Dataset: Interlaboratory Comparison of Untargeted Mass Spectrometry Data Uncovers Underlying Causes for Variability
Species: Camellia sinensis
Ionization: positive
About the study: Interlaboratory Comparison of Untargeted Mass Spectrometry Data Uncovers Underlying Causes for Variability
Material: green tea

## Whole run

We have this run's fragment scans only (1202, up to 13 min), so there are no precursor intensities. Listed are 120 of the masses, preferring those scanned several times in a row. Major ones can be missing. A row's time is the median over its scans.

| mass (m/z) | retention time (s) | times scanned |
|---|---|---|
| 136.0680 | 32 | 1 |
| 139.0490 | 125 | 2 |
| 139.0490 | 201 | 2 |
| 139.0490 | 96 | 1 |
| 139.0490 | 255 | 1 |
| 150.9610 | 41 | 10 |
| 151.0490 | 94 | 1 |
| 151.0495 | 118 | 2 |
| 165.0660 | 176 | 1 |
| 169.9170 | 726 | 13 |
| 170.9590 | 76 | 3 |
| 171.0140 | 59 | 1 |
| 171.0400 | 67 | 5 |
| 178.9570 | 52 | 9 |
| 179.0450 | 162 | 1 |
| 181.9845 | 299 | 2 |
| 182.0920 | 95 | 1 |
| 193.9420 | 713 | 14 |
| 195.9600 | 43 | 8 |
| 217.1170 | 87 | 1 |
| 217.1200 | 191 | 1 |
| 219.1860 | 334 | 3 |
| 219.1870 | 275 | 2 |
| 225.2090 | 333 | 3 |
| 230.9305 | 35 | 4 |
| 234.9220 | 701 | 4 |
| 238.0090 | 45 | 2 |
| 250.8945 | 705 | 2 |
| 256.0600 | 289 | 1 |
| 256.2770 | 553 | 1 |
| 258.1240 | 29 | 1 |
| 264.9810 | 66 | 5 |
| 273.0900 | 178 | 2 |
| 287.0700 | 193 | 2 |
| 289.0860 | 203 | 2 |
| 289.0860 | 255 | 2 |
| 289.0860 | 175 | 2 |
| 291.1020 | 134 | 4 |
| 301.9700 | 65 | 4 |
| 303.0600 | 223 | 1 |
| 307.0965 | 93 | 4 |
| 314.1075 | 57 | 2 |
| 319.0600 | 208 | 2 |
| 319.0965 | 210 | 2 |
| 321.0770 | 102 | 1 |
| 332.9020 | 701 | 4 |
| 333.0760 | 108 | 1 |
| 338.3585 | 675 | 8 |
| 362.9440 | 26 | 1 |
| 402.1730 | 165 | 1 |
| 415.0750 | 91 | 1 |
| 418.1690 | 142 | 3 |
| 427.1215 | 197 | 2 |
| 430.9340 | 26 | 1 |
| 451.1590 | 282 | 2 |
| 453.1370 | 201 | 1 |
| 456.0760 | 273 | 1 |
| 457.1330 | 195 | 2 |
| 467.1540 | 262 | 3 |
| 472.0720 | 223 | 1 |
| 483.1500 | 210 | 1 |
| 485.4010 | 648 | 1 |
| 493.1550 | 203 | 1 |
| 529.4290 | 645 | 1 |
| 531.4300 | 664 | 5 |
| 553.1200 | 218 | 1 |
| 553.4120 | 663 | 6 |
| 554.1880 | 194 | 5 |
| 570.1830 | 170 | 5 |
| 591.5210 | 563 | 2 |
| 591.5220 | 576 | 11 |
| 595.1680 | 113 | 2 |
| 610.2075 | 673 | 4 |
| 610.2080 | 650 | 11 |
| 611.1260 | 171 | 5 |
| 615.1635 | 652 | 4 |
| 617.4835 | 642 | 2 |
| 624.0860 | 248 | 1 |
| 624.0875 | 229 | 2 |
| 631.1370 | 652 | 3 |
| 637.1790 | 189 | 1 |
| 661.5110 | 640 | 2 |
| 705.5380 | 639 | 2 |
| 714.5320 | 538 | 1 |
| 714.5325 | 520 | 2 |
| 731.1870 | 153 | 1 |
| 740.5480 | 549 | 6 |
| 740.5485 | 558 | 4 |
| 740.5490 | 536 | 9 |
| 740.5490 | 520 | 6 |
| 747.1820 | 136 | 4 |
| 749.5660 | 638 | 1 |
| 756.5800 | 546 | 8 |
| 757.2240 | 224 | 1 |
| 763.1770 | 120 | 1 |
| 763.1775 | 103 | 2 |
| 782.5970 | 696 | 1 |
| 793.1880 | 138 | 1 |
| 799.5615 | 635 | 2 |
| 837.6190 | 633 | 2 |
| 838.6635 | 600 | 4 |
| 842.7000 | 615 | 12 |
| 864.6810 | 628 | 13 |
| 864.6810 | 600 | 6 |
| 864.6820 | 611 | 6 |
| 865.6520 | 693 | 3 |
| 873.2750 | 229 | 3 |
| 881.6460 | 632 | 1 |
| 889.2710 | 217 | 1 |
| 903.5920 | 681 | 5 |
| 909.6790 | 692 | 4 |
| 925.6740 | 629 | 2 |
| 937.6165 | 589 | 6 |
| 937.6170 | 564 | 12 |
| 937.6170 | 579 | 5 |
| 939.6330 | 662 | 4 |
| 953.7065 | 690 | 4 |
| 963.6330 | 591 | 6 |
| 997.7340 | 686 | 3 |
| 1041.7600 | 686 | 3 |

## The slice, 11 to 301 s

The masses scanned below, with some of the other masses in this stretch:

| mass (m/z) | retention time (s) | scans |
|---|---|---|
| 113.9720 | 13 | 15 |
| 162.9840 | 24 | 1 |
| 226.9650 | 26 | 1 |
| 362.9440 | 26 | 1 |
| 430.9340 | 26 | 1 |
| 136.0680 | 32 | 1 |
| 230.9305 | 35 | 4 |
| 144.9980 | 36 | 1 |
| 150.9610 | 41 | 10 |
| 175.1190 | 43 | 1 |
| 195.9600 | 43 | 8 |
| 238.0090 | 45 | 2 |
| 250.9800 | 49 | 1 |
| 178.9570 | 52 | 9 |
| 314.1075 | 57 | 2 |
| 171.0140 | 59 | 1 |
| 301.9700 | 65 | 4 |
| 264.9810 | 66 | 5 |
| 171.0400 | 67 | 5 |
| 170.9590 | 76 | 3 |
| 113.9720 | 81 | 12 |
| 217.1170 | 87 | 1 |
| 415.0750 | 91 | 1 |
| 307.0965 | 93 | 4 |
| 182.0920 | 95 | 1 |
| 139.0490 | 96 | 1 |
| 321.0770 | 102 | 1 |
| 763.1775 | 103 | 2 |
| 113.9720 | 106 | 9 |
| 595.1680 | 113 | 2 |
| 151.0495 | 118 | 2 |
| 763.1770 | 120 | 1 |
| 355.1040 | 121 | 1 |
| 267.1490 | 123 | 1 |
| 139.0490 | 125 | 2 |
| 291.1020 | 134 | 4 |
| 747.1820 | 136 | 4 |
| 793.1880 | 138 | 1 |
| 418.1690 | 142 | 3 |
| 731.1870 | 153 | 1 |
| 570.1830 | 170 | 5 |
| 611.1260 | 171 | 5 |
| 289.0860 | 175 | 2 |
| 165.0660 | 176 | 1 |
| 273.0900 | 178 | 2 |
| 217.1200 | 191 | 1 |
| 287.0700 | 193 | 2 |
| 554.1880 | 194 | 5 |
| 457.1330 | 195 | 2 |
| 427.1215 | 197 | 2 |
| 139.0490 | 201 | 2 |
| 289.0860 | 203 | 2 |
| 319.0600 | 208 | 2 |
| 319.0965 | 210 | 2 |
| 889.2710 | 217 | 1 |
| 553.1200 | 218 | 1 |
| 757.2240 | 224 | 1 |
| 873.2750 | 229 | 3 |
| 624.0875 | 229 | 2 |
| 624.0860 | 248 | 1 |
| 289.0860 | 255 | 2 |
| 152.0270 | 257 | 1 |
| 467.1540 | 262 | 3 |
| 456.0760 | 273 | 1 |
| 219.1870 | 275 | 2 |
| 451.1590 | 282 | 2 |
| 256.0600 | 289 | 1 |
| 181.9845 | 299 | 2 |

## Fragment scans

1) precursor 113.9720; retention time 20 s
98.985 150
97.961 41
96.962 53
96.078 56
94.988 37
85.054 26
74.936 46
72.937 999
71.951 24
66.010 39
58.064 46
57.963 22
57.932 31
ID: Likely inorganic or metal-containing ion. Confidence 0.80.

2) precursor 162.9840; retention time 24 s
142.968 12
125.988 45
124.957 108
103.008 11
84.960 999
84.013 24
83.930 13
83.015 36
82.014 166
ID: Likely inorganic or metal-containing ion. Confidence 0.65.

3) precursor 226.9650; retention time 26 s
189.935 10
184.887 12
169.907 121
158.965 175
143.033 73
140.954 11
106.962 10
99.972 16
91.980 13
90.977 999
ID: Likely inorganic or metal-containing ion. Confidence 0.80.

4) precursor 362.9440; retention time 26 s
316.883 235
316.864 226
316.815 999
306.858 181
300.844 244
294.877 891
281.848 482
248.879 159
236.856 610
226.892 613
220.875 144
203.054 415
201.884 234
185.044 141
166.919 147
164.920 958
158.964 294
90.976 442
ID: Likely inorganic or metal-containing ion. Confidence 0.65.

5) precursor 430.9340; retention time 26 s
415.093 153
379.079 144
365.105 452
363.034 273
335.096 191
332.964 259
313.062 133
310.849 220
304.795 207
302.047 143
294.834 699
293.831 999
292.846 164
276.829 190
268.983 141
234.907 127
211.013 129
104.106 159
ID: Likely inorganic or metal-containing ion. Confidence 0.65.

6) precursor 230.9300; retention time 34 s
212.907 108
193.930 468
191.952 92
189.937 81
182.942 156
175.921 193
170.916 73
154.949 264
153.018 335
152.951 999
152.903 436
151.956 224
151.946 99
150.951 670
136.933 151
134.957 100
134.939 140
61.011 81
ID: Likely inorganic or metal-containing ion. Confidence 0.80.

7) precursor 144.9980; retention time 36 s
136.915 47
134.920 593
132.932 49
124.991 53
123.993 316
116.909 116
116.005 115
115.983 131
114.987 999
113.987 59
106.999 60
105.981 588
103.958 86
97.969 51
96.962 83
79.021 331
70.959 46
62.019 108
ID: Likely inorganic or metal-containing ion. Confidence 0.80.

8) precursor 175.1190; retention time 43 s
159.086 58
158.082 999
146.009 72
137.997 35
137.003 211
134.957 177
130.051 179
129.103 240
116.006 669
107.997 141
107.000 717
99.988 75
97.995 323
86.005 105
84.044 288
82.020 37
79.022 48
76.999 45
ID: Ion formula probably C6H15N4O2+. The call may need more than this one scan. Much of the strong signal is not assigned to this ion.

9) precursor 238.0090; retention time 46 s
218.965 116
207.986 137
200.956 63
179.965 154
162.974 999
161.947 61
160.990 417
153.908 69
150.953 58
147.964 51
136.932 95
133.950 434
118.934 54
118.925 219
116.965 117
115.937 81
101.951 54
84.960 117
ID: Likely inorganic or metal-containing ion. Confidence 0.80.

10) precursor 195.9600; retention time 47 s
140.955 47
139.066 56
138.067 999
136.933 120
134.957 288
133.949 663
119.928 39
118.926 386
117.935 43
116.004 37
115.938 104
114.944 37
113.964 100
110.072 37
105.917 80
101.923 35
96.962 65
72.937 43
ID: Likely inorganic or metal-containing ion. Confidence 0.80.

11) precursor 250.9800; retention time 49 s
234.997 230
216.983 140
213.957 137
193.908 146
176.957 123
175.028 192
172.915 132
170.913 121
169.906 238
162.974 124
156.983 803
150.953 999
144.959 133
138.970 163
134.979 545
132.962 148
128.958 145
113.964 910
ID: Likely inorganic or metal-containing ion. Confidence 0.80.

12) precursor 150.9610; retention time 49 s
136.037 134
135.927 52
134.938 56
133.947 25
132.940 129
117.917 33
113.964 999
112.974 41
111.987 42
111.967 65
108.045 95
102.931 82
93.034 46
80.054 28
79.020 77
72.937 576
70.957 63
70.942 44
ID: Likely inorganic or metal-containing ion. Confidence 0.80.

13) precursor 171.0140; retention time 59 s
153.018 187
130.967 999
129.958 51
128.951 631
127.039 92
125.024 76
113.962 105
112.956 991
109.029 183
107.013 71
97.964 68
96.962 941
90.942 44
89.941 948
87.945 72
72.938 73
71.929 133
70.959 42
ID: Likely inorganic or metal-containing ion. Confidence 0.80.

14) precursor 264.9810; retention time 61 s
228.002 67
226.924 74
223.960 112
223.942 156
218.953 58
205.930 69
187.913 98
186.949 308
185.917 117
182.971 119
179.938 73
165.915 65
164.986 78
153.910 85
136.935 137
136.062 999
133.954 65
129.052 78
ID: Likely inorganic or metal-containing ion. Confidence 0.65.

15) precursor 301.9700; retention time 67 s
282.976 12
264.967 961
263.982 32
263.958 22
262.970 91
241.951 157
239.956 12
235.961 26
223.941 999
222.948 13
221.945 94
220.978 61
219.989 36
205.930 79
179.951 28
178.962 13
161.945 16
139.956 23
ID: Likely inorganic or metal-containing ion. Confidence 0.80.

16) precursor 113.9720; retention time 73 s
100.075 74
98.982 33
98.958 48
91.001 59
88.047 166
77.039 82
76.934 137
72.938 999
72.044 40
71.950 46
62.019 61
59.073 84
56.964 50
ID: Likely inorganic or metal-containing ion. This scan alone may not settle the call. Confidence 0.78.

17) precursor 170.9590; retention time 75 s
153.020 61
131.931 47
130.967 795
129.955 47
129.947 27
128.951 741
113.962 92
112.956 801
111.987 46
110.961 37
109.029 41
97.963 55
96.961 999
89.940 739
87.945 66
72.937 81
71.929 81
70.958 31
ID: Likely inorganic or metal-containing ion. Confidence 0.80.

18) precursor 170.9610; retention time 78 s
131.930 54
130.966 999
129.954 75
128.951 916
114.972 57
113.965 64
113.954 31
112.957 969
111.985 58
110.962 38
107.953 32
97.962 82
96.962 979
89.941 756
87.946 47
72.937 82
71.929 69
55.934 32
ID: Likely inorganic or metal-containing ion. Confidence 0.80.

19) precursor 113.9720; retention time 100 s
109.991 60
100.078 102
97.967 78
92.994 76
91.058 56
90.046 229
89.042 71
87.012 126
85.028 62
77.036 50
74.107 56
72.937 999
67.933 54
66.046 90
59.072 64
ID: Likely inorganic or metal-containing ion. This scan alone may not settle the call. Confidence 0.78.

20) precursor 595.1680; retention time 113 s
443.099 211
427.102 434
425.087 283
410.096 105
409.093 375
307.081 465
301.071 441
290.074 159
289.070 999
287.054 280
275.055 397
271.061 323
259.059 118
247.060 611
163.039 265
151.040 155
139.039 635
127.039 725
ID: Ion formula probably C27H31O15+. This scan alone may not settle the call. Confidence 0.51.
Chance of each structure for C27H31O15 [M]+:
15% Cyanidin-3-O-rutinoside, CC1OC(OCC2OC(Oc3cc4c(O)cc(O)cc4[o+]c3-c3ccc(O)c(O)c3)C(O)C(O)C2O)C(O)C(O)C1O
85% something else
Assigned peaks:
m/z 127.039 C6H7O3+
m/z 139.039 C7H7O3+
m/z 151.040 C8H7O3+
m/z 163.039 C9H7O3+
m/z 247.060 C13H11O5+
m/z 259.059 C14H11O5+
m/z 271.061 C15H11O5+
m/z 275.055 C14H11O6+
m/z 287.054 C15H11O6+
m/z 289.070 C15H13O6+
m/z 301.071 C16H13O6+
m/z 307.081 C15H15O7+
m/z 427.102 C22H19O9+

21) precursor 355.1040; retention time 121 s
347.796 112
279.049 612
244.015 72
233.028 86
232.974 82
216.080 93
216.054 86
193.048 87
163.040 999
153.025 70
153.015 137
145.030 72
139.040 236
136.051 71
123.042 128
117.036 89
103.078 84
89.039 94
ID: Tentatively Chlorogenic Acid, O=C(C=Cc1ccc(O)c(O)c1)OC1CC(O)(C(=O)O)CC(O)C1O or a related isomer (C16H18O9, [M+H]+). Confidence 0.69.
Chance of each structure for C16H18O9 [M+H]+:
7% Chlorogenic Acid, O=C(C=Cc1ccc(O)c(O)c1)OC1CC(O)(C(=O)O)CC(O)C1O
4% O=COC1(O)CC(O)C(O)C(OC(=O)C=Cc2ccc(O)c(O)c2)C1
3% Cryptochlorogenic acid, O=C(C=Cc1ccc(O)c(O)c1)OC1C(O)CC(O)(C(=O)O)CC1O
86% something else
Assigned peaks:
m/z 89.039 C7H5+
m/z 139.040 C7H7O3+
m/z 163.040 C9H7O3+
m/z 193.048 C10H9O4+
m/z 233.028 C8H9O8+
m/z 279.049 C13H11O7+ loss of C3H8O2

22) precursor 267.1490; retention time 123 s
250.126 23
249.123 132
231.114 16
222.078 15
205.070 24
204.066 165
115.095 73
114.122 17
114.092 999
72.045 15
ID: Ion formula probably C17H19N2O+. Confidence 0.50.
Assigned peaks:
m/z 114.092 C6H12NO+

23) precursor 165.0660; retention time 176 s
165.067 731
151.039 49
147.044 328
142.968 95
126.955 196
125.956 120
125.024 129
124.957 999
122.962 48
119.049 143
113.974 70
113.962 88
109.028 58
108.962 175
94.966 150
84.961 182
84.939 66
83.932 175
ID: Likely inorganic or metal-containing ion. This scan alone may not settle the call. Confidence 0.78.

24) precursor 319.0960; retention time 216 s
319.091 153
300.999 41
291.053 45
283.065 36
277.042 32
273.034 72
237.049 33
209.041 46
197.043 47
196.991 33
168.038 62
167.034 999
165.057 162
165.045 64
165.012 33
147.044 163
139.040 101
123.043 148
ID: Ion formula probably C20H15O4+. This scan alone may not settle the call. Confidence 0.80.
Assigned peaks:
m/z 123.043 C7H7O2+
m/z 139.040 C7H7O3+
m/z 147.044 C9H7O2+
m/z 167.034 C8H7O4+

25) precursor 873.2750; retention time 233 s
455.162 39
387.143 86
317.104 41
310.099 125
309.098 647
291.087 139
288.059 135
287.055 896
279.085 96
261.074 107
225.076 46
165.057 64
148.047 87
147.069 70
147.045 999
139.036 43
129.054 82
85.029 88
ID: Ion formula probably C42H49O20+. This ion alone may not settle the call. Confidence 0.71.
Assigned peaks:
m/z 85.029 C4H5O2+
m/z 129.054 C6H9O3+
m/z 147.045 C9H7O2+
m/z 225.076 C11H13O5+
m/z 261.074 C14H13O5+
m/z 279.085 C14H15O6+
m/z 287.055 C15H11O6+
m/z 291.087 C15H15O6+
m/z 309.098 C15H17O7+
m/z 317.104 C17H17O6+
m/z 387.143 C21H23O7+

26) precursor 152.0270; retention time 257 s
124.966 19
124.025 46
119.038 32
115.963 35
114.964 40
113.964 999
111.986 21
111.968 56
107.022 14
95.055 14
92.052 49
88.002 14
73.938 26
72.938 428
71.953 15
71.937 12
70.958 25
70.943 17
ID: Likely inorganic or metal-containing ion. Confidence 0.80.

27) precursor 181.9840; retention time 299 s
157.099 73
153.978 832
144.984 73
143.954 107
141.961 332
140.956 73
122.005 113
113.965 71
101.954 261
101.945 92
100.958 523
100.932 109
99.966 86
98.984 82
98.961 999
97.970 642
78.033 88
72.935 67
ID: Likely inorganic or metal-containing ion. Confidence 0.80.

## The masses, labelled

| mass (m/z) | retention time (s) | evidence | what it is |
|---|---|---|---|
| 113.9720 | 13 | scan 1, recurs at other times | probably an inorganic or metal-containing ion (perhaps background, or a peak's tail) |
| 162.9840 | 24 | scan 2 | probably an inorganic or metal-containing ion |
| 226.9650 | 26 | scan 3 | probably an inorganic or metal-containing ion |
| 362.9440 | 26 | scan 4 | probably an inorganic or metal-containing ion |
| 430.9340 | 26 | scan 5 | probably an inorganic or metal-containing ion |
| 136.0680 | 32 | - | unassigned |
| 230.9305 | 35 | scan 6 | probably an inorganic or metal-containing ion |
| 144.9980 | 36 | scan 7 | probably an inorganic or metal-containing ion |
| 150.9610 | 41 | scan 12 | probably an inorganic or metal-containing ion |
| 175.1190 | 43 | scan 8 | tentatively C6H15N4O2+ (the spectrum may be mixed) |
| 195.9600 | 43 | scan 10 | probably an inorganic or metal-containing ion |
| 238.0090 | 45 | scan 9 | probably an inorganic or metal-containing ion |
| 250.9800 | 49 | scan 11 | probably an inorganic or metal-containing ion |
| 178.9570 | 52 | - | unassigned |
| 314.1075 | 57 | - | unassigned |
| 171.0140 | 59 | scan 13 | probably an inorganic or metal-containing ion |
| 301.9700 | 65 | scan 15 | probably an inorganic or metal-containing ion |
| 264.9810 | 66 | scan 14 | probably an inorganic or metal-containing ion |
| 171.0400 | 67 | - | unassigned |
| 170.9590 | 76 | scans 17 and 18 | probably an inorganic or metal-containing ion |
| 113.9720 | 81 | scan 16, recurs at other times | probably an inorganic or metal-containing ion (perhaps background, or a peak's tail) |
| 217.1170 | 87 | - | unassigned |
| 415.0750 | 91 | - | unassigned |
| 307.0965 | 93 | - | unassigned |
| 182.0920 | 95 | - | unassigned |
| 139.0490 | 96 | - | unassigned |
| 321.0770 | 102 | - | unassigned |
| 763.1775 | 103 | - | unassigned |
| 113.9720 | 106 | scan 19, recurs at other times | probably an inorganic or metal-containing ion (perhaps background, or a peak's tail) |
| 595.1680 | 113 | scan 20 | tentatively C27H31O15+ |
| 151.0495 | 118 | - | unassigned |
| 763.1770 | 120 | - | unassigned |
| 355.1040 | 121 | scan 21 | tentatively Chlorogenic Acid or an isomer, C16H18O9 [M+H]+ |
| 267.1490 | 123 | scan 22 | tentatively C17H19N2O+ |
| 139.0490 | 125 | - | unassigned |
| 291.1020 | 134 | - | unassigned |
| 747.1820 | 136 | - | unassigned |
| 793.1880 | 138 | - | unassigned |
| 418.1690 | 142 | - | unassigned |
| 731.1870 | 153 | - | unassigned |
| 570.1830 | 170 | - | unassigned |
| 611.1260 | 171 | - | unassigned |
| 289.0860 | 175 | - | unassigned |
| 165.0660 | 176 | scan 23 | probably an inorganic or metal-containing ion |
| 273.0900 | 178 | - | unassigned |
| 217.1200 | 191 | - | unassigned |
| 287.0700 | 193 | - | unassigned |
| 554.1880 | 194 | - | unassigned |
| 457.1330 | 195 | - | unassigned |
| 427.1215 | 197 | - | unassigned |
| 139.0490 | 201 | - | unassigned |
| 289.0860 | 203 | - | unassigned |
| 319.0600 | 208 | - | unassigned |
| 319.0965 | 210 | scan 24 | tentatively C20H15O4+ |
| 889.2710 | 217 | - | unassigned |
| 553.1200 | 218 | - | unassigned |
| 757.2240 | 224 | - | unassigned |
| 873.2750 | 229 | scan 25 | tentatively C42H49O20+ |
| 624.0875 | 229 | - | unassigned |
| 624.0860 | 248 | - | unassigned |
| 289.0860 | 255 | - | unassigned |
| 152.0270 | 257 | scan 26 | probably an inorganic or metal-containing ion |
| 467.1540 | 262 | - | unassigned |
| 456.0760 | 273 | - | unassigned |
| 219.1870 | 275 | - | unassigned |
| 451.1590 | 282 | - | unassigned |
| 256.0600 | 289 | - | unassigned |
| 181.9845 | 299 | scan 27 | probably an inorganic or metal-containing ion |